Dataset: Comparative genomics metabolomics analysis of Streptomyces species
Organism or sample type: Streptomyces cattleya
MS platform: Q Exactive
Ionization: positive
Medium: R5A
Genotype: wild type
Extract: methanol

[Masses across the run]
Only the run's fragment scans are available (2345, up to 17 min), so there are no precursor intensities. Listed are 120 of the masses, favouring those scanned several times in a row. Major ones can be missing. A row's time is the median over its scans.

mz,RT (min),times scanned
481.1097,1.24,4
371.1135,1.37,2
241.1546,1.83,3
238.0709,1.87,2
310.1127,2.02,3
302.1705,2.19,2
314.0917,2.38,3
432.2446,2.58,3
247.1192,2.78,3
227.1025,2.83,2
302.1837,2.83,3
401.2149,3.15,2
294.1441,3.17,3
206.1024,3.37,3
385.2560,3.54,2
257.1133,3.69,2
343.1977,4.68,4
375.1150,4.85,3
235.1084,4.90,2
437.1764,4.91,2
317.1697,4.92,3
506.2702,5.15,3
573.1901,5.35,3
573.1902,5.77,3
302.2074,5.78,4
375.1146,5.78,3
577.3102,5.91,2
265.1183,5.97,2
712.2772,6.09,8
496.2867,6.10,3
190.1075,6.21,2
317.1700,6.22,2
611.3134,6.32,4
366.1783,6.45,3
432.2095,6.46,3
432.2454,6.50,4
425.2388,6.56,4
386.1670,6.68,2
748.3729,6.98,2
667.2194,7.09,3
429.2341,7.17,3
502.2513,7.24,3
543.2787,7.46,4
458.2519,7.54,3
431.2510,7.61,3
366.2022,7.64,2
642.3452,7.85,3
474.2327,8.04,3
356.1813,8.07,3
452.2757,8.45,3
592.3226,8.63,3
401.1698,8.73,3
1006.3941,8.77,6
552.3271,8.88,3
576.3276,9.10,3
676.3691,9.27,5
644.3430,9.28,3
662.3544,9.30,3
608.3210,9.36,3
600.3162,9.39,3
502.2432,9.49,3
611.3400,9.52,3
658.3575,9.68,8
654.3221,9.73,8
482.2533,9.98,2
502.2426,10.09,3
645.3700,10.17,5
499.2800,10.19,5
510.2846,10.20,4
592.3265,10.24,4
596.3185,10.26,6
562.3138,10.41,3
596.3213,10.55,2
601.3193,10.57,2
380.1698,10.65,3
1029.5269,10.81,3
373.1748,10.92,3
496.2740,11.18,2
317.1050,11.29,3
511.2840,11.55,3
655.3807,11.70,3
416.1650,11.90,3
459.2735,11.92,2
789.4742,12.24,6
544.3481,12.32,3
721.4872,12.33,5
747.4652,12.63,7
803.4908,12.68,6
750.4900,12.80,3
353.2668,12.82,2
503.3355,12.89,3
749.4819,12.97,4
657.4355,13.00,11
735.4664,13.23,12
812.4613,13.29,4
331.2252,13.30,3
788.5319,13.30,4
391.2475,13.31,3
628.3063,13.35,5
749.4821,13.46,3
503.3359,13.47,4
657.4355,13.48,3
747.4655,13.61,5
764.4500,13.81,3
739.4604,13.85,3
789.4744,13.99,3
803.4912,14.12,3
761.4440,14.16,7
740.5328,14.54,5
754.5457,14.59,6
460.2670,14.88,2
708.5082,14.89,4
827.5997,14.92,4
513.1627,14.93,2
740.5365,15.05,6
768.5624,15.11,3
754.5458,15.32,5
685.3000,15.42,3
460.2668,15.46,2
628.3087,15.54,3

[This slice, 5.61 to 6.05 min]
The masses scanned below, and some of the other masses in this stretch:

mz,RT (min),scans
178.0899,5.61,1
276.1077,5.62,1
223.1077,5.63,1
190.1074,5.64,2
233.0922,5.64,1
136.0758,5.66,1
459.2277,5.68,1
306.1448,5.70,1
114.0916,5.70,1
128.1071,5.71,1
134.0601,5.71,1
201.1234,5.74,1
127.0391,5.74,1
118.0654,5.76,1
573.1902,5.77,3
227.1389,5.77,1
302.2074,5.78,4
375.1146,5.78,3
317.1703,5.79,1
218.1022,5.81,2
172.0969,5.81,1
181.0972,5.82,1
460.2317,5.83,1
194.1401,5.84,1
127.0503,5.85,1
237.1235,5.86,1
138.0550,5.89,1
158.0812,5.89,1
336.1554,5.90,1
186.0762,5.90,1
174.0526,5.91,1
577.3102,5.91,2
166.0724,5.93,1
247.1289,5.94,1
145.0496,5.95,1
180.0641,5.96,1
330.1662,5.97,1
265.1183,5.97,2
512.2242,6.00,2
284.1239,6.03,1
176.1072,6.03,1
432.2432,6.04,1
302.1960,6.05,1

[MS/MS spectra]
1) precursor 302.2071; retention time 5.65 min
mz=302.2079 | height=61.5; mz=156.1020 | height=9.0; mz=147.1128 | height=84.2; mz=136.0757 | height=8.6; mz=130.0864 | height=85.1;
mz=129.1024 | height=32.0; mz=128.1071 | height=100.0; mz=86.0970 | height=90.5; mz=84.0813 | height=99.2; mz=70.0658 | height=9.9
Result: Ion C14H28N3O4+, likely [M+H]+ of C14H27N3O4; structure open.
Ranked candidates for C14H27N3O4 [M+H]+:
0.11 CC(=O)NC(CC(C)C)C(=O)NC(CCCCN)C(=O)O
0.04 CCC(C)C(NC(C)=O)C(=O)NC(CCCCN)C(=O)O (in silico)
0.85 not listed
Peak formulas, by exact mass:
70.0658 C4H8N+
84.0813 C5H10N+
86.0970 C5H12N+
128.1071 C7H14NO+ loss of C7H14N2O3
129.1024 C6H13N2O+ loss of C8H15NO3
130.0864 C6H12NO2+ loss of C8H16N2O2
136.0757 C8H10NO+
147.1128 C6H15N2O2+ loss of C8H13NO2
156.1020 C8H14NO2+ loss of C6H14N2O2
302.2079 precursor

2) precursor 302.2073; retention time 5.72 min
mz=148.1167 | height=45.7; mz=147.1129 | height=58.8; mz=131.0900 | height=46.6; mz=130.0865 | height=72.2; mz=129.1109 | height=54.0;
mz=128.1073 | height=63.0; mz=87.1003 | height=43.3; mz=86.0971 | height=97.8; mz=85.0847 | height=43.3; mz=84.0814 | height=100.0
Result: Ion C14H28N3O4+, likely [M+H]+ of C14H27N3O4; structure open. Likely class: Carboxylic acids and derivatives.
Ranked candidates for C14H27N3O4 [M+H]+:
0.10 CC(=O)NC(CC(C)C)C(=O)NC(CCCCN)C(=O)O
0.05 CCC(C)C(NC(C)=O)C(=O)NC(CCCCN)C(=O)O (in silico)
0.85 not listed
Peak formulas, by exact mass:
84.0814 C5H10N+
86.0971 C5H12N+
128.1073 C7H14NO+ loss of C7H14N2O3
130.0865 C6H12NO2+ loss of C8H16N2O2
147.1129 C6H15N2O2+ loss of C8H13NO2

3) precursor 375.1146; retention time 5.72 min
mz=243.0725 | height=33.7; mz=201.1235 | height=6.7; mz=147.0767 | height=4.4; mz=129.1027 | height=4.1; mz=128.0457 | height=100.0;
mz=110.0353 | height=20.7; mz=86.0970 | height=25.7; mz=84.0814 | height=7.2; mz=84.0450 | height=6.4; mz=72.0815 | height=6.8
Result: [M+H]+ of C13H18N4O9; best candidate, uncertain: Nc1c(C(=O)NC(CC(=O)O)C(=O)O)ncn1C1OC(CO)C(O)C1O.
Ranked candidates for C13H18N4O9 [M+H]+:
0.63 Nc1c(C(=O)NC(CC(=O)O)C(=O)O)ncn1C1OC(CO)C(O)C1O
0.37 not listed
Peak formulas, by exact mass:
72.0815 C4H10N+
84.0450 C4H6NO+
84.0814 C5H10N+
86.0970 C5H12N+
110.0353 C4H4N3O+
128.0457 C4H6N3O2+
129.1027 C6H13N2O+
147.0767 C5H11N2O3+
201.1235 C9H17N2O3+ loss of C4H2N2O6
243.0725 C8H11N4O5+ loss of C5H8O4

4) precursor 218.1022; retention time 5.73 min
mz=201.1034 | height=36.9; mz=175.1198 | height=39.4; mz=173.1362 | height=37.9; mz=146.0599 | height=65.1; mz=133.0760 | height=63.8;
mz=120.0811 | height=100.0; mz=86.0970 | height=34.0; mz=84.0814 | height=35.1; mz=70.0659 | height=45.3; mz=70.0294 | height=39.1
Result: Ion C9H16NO5+, likely [M+H]+ of C9H15NO5; structure open.
Peak formulas, by exact mass:
70.0294 C3H4NO+ loss of C6H12O4
70.0659 C4H8N+ loss of C5H8O5
84.0814 C5H10N+ loss of C4H6O5
86.0970 C5H12N+ loss of C4H4O5
120.0811 C8H10N+
146.0599 C9H8NO+

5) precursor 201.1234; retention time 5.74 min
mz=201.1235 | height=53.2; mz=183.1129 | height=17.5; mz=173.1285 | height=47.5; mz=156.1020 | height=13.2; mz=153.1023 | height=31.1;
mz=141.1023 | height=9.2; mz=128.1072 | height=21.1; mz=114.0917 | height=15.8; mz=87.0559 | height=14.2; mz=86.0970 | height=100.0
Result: The ion is C9H17N2O3+. Likely class: Carboxylic acids and derivatives.
Peak formulas, by exact mass:
86.0970 C5H12N+ loss of C4H5NO3
87.0559 C3H7N2O+ loss of C6H10O2
114.0917 C6H12NO+ loss of C3H5NO2
128.1072 C7H14NO+ loss of C2H3NO2
141.1023 C7H13N2O+ loss of C2H4O2
153.1023 C8H13N2O+ loss of CH4O2
156.1020 C8H14NO2+ loss of CH3NO
173.1285 C8H17N2O2+ loss of CO
183.1129 C9H15N2O2+ loss of H2O
201.1235 precursor

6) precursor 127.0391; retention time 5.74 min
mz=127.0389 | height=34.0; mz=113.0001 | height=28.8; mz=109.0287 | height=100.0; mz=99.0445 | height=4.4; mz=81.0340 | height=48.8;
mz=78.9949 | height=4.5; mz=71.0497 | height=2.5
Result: The ion is C6H7O3+.
Peak formulas, by exact mass:
81.0340 C5H5O+ loss of CH2O2
99.0445 C5H7O2+ loss of CO
109.0287 C6H5O2+ loss of H2O
127.0389 precursor

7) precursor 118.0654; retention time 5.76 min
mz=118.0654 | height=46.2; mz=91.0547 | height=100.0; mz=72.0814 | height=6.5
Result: The ion is C8H8N+.
Peak formulas, by exact mass:
91.0547 C7H7+ loss of HCN
118.0654 precursor

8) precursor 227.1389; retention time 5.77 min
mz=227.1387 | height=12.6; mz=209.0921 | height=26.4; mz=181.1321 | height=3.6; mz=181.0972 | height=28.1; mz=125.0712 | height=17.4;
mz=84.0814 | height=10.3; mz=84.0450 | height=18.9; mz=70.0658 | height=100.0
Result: Ion C11H19N2O3+, likely [M+H]+ of C11H18N2O3; structure open. Likely class: Carboxylic acids and derivatives.
Peak formulas, by exact mass:
70.0658 C4H8N+ loss of C7H11NO3
84.0450 C4H6NO+ loss of C7H13NO2
84.0814 C5H10N+ loss of C6H9NO3
125.0712 C6H9N2O+ loss of C5H10O2
181.0972 C9H13N2O2+ loss of C2H6O
227.1387 precursor

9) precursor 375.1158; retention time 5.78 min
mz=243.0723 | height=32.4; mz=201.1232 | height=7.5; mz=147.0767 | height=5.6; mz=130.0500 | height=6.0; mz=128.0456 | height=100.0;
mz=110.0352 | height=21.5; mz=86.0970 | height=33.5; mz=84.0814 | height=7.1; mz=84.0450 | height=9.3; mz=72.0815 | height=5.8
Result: [M+H]+ of C13H18N4O9; best candidate, uncertain: Nc1c(C(=O)NC(CC(=O)O)C(=O)O)ncn1C1OC(CO)C(O)C1O.
Ranked candidates for C13H18N4O9 [M+H]+:
0.63 Nc1c(C(=O)NC(CC(=O)O)C(=O)O)ncn1C1OC(CO)C(O)C1O
0.37 not listed
Peak formulas, by exact mass:
72.0815 C4H10N+
84.0450 C4H6NO+
84.0814 C5H10N+
86.0970 C5H12N+
110.0352 C4H4N3O+
128.0456 C4H6N3O2+
147.0767 C5H11N2O3+
201.1232 C9H17N2O3+ loss of C4H2N2O6
243.0723 C8H11N4O5+ loss of C5H8O4

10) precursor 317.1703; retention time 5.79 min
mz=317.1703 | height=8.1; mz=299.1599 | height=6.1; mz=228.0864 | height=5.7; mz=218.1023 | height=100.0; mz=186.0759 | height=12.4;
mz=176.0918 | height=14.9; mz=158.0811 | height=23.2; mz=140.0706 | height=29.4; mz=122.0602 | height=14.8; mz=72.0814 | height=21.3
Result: Tentative composition C14H25N2O6+.
Peak formulas, by exact mass:
72.0814 C4H10N+
122.0602 C7H8NO+ loss of C7H17NO5
140.0706 C7H10NO2+ loss of C7H15NO4
158.0811 C7H12NO3+ loss of C7H13NO3
176.0918 C7H14NO4+ loss of C7H11NO2
186.0759 C8H12NO4+ loss of C6H13NO2
218.1023 C9H16NO5+ loss of C5H9NO
228.0864 C10H14NO5+ loss of C4H11NO
299.1599 C14H23N2O5+ loss of H2O
317.1703 precursor

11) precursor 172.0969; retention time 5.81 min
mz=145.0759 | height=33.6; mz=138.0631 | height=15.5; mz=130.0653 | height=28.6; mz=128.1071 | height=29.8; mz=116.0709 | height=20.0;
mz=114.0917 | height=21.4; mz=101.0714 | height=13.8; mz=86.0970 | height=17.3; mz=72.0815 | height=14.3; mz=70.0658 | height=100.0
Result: Ion C8H14NO3+, likely [M+H]+ of C8H13NO3; structure open.
Peak formulas, by exact mass:
70.0658 C4H8N+ loss of C4H6O3
72.0815 C4H10N+ loss of C4H4O3
86.0970 C5H12N+ loss of C3H2O3
114.0917 C6H12NO+ loss of C2H2O2
116.0709 C5H10NO2+ loss of C3H4O
128.1071 C7H14NO+ loss of CO2

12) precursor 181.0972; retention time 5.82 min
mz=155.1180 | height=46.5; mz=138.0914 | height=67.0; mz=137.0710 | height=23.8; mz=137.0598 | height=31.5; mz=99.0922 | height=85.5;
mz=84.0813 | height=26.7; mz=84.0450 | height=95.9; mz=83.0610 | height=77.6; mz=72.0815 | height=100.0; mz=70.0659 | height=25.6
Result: The ion is C9H13N2O2+.
Peak formulas, by exact mass:
70.0659 C4H8N+ loss of C5H5NO2
72.0815 C4H10N+ loss of C5H3NO2
83.0610 C4H7N2+ loss of C5H6O2
84.0450 C4H6NO+ loss of C5H7NO
84.0813 C5H10N+ loss of C4H3NO2
99.0922 C5H11N2+ loss of C4H2O2
137.0598 C8H9O2+ loss of CH4N2
137.0710 C7H9N2O+ loss of C2H4O
138.0914 C8H12NO+ loss of HNCO

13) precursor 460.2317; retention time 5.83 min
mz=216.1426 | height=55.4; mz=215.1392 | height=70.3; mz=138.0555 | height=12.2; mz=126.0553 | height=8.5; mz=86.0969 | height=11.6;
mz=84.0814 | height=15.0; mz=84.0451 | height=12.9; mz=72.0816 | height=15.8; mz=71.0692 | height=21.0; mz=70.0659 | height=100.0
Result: Low-mass fragments fit 138.0555 C7H8NO2+, 126.0553 C6H8NO2+, 86.0969 C5H12N+.

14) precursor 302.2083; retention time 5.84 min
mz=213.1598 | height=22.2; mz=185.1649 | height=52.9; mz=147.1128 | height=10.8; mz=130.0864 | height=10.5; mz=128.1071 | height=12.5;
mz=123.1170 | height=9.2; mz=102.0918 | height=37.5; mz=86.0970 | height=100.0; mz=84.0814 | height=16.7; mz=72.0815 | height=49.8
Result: Tentative composition C14H28N3O4+.
Ranked candidates for C14H27N3O4 [M+H]+:
0.09 Leu-Val-Ala, CC(C)CC(N)C(=O)NC(C(=O)NC(C)C(=O)O)C(C)C
0.08 Leu-Ala-Val, CC(C)CC(N)C(=O)NC(C)C(=O)NC(C(=O)O)C(C)C
0.06 Ile-Val-Ala, CCC(C)C(N)C(=O)NC(C(=O)NC(C)C(=O)O)C(C)C
0.06 Val-Leu-Ala, CC(C)CC(NC(=O)C(N)C(C)C)C(=O)NC(C)C(=O)O
0.06 Val-Ile-Ala, CCC(C)C(NC(=O)C(N)C(C)C)C(=O)NC(C)C(=O)O
0.65 not listed
Peak formulas, by exact mass:
72.0815 C4H10N+
84.0814 C5H10N+
86.0970 C5H12N+
102.0918 C5H12NO+
123.1170 C9H15+ loss of C5H13N3O4
128.1071 C7H14NO+ loss of C7H14N2O3
130.0864 C6H12NO2+ loss of C8H16N2O2
147.1128 C6H15N2O2+ loss of C8H13NO2
185.1649 C10H21N2O+ loss of C4H7NO3
213.1598 C11H21N2O2+ loss of C3H7NO2

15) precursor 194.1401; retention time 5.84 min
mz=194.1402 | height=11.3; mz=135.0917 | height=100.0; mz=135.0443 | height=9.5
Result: Ion C9H16N5+, likely [M+H]+ of C9H15N5; structure open.
Peak formulas, by exact mass:
135.0917 C8H11N2+ loss of CH5N3
194.1402 precursor

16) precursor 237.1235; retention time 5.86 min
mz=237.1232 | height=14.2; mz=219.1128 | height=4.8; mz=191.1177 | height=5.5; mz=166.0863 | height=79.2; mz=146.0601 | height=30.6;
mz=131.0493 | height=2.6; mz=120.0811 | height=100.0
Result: Ion C12H17N2O3+, likely [M+H]+ of C12H16N2O3; structure open. Likely class: Carboxylic acids and derivatives.
Ranked candidates for C12H16N2O3 [M+H]+:
0.30 Ala-phe, CC(N)C(=O)NC(Cc1ccccc1)C(=O)O
0.70 not listed
Peak formulas, by exact mass:
120.0811 C8H10N+ loss of C4H7NO3
146.0601 C9H8NO+ loss of C3H9NO2
166.0863 C9H12NO2+ loss of C3H5NO
191.1177 C11H15N2O+ loss of CH2O2
219.1128 C12H15N2O2+ loss of H2O
237.1232 precursor

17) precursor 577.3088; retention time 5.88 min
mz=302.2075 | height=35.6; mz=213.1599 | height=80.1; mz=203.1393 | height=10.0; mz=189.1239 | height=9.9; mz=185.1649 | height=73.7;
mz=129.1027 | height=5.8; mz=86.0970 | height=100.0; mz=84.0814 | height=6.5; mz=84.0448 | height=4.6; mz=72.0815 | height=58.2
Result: Low-mass fragments fit 129.1027 C6H13N2O+, 86.0970 C5H12N+. Often a marker: 86.0970 (leucine or isoleucine immonium); isomers are possible.

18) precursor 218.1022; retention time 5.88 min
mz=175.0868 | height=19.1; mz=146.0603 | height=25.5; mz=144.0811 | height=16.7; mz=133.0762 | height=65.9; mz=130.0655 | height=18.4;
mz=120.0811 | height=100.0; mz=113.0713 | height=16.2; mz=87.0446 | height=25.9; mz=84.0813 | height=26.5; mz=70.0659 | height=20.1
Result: Ion C9H16NO5+, likely [M+H]+ of C9H15NO5; structure open.
Peak formulas, by exact mass:
70.0659 C4H8N+ loss of C5H8O5
84.0813 C5H10N+ loss of C4H6O5
87.0446 C4H7O2+ loss of C5H9NO3
120.0811 C8H10N+
146.0603 C9H8NO+

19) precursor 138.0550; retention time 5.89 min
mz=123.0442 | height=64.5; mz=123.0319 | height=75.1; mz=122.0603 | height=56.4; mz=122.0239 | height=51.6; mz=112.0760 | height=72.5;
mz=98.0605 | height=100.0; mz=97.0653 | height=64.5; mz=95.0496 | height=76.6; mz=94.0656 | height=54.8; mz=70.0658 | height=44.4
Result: The ion is C7H8NO2+. May be an in-source fragment.
Peak formulas, by exact mass:
94.0656 C6H8N+ loss of CO2
95.0496 C6H7O+ loss of HNCO
122.0239 C6H4NO2+ loss of CH4
123.0319 C6H5NO2+•

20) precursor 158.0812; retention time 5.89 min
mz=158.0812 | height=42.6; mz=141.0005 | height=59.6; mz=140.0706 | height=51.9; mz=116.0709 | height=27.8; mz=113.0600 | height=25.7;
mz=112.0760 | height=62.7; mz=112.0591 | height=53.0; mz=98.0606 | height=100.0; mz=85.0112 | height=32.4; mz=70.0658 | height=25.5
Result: The ion is C7H12NO3+.
Peak formulas, by exact mass:
70.0658 C4H8N+ loss of C3H4O3
98.0606 C5H8NO+ loss of C2H4O2
112.0760 C6H10NO+ loss of CH2O2
116.0709 C5H10NO2+ loss of C2H2O
140.0706 C7H10NO2+ loss of H2O
158.0812 precursor

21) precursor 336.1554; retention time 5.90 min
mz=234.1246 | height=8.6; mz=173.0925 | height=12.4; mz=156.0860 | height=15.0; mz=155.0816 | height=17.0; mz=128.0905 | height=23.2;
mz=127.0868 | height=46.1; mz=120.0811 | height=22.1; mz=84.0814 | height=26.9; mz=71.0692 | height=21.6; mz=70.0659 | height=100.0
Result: Ion C16H22N3O5+, likely [M+H]+ of C16H21N3O5; structure open.
Peak formulas, by exact mass:
70.0659 C4H8N+
84.0814 C5H10N+
120.0811 C8H10N+
127.0868 C6H11N2O+
155.0816 C7H11N2O2+ loss of C9H11NO3
173.0925 C7H13N2O3+ loss of C9H9NO2
234.1246 C12H16N3O2+ loss of C4H6O3

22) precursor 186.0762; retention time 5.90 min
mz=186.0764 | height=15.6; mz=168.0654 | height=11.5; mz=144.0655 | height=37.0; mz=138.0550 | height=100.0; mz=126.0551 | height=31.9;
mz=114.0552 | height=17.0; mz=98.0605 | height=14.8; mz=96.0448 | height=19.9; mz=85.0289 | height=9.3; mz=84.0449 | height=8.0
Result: The ion is C8H12NO4+. Likely class: Organooxygen compounds.
Peak formulas, by exact mass:
84.0449 C4H6NO+ loss of C4H6O3
85.0289 C4H5O2+ loss of C4H7NO2
96.0448 C5H6NO+ loss of C3H6O3
98.0605 C5H8NO+ loss of C3H4O3
114.0552 C5H8NO2+ loss of C3H4O2
126.0551 C6H8NO2+ loss of C2H4O2
138.0550 C7H8NO2+ loss of CH4O2
144.0655 C6H10NO3+ loss of C2H2O
168.0654 C8H10NO3+ loss of H2O
186.0764 precursor

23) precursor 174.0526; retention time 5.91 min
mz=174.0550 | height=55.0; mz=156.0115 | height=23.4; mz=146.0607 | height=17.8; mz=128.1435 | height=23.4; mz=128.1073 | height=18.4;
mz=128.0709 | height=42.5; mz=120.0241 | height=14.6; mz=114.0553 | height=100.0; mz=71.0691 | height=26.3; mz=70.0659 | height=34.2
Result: Not annotated.

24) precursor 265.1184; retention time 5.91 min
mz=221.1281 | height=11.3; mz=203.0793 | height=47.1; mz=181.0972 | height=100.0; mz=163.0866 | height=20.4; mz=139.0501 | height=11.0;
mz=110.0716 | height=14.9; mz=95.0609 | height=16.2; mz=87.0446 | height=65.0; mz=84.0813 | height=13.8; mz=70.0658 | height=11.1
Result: Tentatively CC(O)C1NC(=O)C(Cc2ccc(O)cc2)NC1=O or a related isomer (C13H16N2O4, [M+H]+). Likely class: Carboxylic acids and derivatives. This scan alone may not settle the call.
Ranked candidates for C13H16N2O4 [M+H]+:
0.39 CC(O)C1NC(=O)C(Cc2ccc(O)cc2)NC1=O
0.61 not listed
Peak formulas, by exact mass:
70.0658 C4H8N+ loss of C9H9NO4
84.0813 C5H10N+ loss of C8H7NO4
87.0446 C4H7O2+ loss of C9H10N2O2
95.0609 C5H7N2+ loss of C8H10O4
139.0501 C6H7N2O2+ loss of C7H10O2
163.0866 C9H11N2O+ loss of C4H6O3
181.0972 C9H13N2O2+ loss of C4H4O2
221.1281 C12H17N2O2+ loss of CO2

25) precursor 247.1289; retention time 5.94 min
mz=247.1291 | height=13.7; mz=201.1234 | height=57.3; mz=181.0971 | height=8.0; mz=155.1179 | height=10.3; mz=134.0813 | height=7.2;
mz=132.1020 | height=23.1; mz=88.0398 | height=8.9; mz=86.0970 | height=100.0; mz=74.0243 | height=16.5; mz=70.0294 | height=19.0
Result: Ion C10H19N2O5+, likely [M+H]+ of C10H18N2O5; structure open.
Ranked candidates for C10H18N2O5 [M+H]+:
0.25 beta-Aspartylleucine, CC(C)CC(NC(=O)CC(N)C(=O)O)C(=O)O
0.03 Asp-Ile, CCC(C)C(NC(=O)C(N)CC(=O)O)C(=O)O
0.72 not listed
Peak formulas, by exact mass:
70.0294 C3H4NO+ loss of C7H15NO4
74.0243 C2H4NO2+ loss of C8H15NO3
86.0970 C5H12N+ loss of C5H7NO5
88.0398 C3H6NO2+ loss of C7H13NO3
132.1020 C6H14NO2+ loss of C4H5NO3
134.0813 C5H12NO3+ loss of C5H7NO2
155.1179 C8H15N2O+ loss of C2H4O4
181.0971 C9H13N2O2+
201.1234 C9H17N2O3+ loss of CH2O2
247.1291 precursor

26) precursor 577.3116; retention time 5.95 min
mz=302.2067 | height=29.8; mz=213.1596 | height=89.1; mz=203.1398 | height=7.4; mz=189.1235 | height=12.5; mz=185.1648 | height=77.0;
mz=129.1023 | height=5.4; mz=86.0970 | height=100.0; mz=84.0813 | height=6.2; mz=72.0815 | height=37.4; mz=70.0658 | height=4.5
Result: Low-mass fragments fit 129.1023 C6H13N2O+, 86.0970 C5H12N+, 84.0813 C5H10N+. Often a marker: 86.0970 (leucine or isoleucine immonium); isomers are possible.

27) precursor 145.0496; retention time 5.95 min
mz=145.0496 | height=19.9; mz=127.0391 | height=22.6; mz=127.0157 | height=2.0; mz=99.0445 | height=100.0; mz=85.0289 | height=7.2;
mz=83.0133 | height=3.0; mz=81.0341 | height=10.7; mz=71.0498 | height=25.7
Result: The ion is C6H9O4+.
Peak formulas, by exact mass:
71.0498 C4H7O+ loss of C2H2O3
81.0341 C5H5O+ loss of CH2O2 + H2O
85.0289 C4H5O2+ loss of C2H4O2
99.0445 C5H7O2+ loss of CH2O2
127.0391 C6H7O3+ loss of H2O
145.0496 precursor

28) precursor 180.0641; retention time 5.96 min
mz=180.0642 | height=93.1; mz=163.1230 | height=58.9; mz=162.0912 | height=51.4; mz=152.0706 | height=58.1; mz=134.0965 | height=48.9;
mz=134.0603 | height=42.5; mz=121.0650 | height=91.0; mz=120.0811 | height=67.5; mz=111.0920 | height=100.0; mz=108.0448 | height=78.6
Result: Mass differences fit CO to 152.0706. Low-mass fragments fit 152.0706 C8H10NO2+, 121.0650 C8H9O+, 120.0811 C8H10N+, 108.0448 C6H6NO+. Often a marker: 120.0811 (phenylalanine immonium); isomers are possible.

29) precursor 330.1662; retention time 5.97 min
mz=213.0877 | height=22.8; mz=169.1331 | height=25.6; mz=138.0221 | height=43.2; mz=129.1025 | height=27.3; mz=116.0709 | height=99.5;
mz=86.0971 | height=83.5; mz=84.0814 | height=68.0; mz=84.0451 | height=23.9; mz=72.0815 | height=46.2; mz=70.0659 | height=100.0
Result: Tentative composition C14H24N3O6+.
Ranked candidates for C14H23N3O6 [M+H]+:
0.09 Asp-Val-Pro, CC(C)C(NC(=O)C(N)CC(=O)O)C(=O)N1CCCC1C(=O)O
0.05 CC(C)CC(N)C(=O)NC(C(=O)O)C(=O)N1CCCC1C(=O)O (in silico)
0.86 not listed
Peak formulas, by exact mass:
70.0659 C4H8N+
72.0815 C4H10N+
84.0451 C4H6NO+
84.0814 C5H10N+
86.0971 C5H12N+
116.0709 C5H10NO2+
129.1025 C6H13N2O+
169.1331 C9H17N2O+ loss of C5H7NO5
213.0877 C9H13N2O4+ loss of C5H11NO2

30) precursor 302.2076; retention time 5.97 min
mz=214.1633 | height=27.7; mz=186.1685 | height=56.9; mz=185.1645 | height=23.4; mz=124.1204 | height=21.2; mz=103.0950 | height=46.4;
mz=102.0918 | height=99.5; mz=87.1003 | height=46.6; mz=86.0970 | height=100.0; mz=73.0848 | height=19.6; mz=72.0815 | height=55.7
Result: Ion C14H28N3O4+, likely [M+H]+ of C14H27N3O4; structure open.
Peak formulas, by exact mass:
72.0815 C4H10N+
86.0970 C5H12N+
102.0918 C5H12NO+
185.1645 C10H21N2O+ loss of C4H7NO3

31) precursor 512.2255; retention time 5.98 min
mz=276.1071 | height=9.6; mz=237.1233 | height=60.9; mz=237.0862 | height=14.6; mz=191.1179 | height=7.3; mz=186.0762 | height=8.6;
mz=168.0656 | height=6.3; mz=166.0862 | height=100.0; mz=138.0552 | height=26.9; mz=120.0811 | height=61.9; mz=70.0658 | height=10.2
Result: Low-mass fragments fit 168.0656 C8H10NO3+, 138.0552 C7H8NO2+, 120.0811 C8H10N+. Often a marker: 120.0811 (phenylalanine immonium); isomers are possible.

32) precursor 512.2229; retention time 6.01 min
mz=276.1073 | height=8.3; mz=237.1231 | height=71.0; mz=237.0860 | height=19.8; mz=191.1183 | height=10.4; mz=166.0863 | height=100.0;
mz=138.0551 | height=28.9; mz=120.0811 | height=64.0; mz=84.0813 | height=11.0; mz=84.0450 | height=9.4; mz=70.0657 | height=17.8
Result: Low-mass fragments fit 138.0551 C7H8NO2+, 120.0811 C8H10N+, 84.0813 C5H10N+, 84.0450 C4H6NO+, 70.0657 C4H8N+. Often a marker: 120.0811 (phenylalanine immonium), 70.0657 (proline immonium); isomers are possible.

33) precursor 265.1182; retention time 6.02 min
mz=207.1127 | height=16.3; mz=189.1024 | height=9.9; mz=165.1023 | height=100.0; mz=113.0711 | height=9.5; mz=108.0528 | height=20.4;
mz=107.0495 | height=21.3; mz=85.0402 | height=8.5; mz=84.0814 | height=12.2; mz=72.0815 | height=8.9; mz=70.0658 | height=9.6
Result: Ion C13H17N2O4+, likely [M+H]+ of C13H16N2O4; structure open.
Peak formulas, by exact mass:
70.0658 C4H8N+ loss of C9H9NO4
72.0815 C4H10N+ loss of C9H7NO4
84.0814 C5H10N+ loss of C8H7NO4
85.0402 C3H5N2O+ loss of C10H12O3
107.0495 C7H7O+ loss of C6H10N2O3
113.0711 C5H9N2O+ loss of C8H8O3
165.1023 C9H13N2O+ loss of C4H4O3
189.1024 C11H13N2O+ loss of C2H4O3
207.1127 C11H15N2O2+ loss of C2H2O2

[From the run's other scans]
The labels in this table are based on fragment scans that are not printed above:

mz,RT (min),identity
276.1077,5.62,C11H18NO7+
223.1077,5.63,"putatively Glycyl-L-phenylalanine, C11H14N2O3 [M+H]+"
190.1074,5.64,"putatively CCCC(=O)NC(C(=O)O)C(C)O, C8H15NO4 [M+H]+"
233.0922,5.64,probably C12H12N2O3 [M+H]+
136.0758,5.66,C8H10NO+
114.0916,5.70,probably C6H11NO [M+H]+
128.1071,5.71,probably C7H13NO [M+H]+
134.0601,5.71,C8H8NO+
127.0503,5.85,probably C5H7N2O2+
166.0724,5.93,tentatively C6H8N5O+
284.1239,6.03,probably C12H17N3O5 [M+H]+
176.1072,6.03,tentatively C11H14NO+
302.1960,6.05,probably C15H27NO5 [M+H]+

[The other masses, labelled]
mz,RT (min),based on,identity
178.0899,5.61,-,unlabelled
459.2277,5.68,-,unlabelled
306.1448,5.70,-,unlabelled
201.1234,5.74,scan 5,C9H17N2O3+
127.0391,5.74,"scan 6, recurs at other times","C6H7O3+ (perhaps background, or a peak's tail)"
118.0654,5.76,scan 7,C8H8N+
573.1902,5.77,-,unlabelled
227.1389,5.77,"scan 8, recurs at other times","probably C11H18N2O3 [M+H]+ (perhaps background, or a peak's tail)"
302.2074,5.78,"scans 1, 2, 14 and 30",probably C14H27N3O4 [M+H]+
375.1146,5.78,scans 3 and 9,"tentatively Nc1c(C(=O)NC(CC(=O)O)C(=O)O)ncn1C1OC(CO)C(O)C1O, C13H18N4O9 [M+H]+"
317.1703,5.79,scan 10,tentatively C14H25N2O6+
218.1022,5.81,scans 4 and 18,probably C9H15NO5 [M+H]+
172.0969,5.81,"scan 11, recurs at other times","probably C8H13NO3 [M+H]+ (perhaps background, or a peak's tail)"
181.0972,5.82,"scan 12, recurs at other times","C9H13N2O2+ (perhaps background, or a peak's tail)"
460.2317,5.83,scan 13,unlabelled
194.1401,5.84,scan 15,probably C9H15N5 [M+H]+
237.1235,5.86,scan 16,probably C12H16N2O3 [M+H]+
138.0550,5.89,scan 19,C7H8NO2+
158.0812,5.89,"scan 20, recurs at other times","C7H12NO3+ (perhaps background, or a peak's tail)"
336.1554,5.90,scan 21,probably C16H21N3O5 [M+H]+
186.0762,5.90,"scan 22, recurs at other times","C8H12NO4+ (perhaps background, or a peak's tail)"
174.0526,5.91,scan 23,unlabelled
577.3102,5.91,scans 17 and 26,unlabelled
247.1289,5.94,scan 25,probably C10H18N2O5 [M+H]+
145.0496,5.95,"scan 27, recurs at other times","C6H9O4+ (perhaps background, or a peak's tail)"
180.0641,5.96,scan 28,unlabelled
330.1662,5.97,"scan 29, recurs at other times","tentatively C14H24N3O6+ (perhaps background, or a peak's tail)"
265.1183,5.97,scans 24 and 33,"tentatively CC(O)C1NC(=O)C(Cc2ccc(O)cc2)NC1=O or an isomer, C13H16N2O4 [M+H]+"
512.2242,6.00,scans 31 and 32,unlabelled
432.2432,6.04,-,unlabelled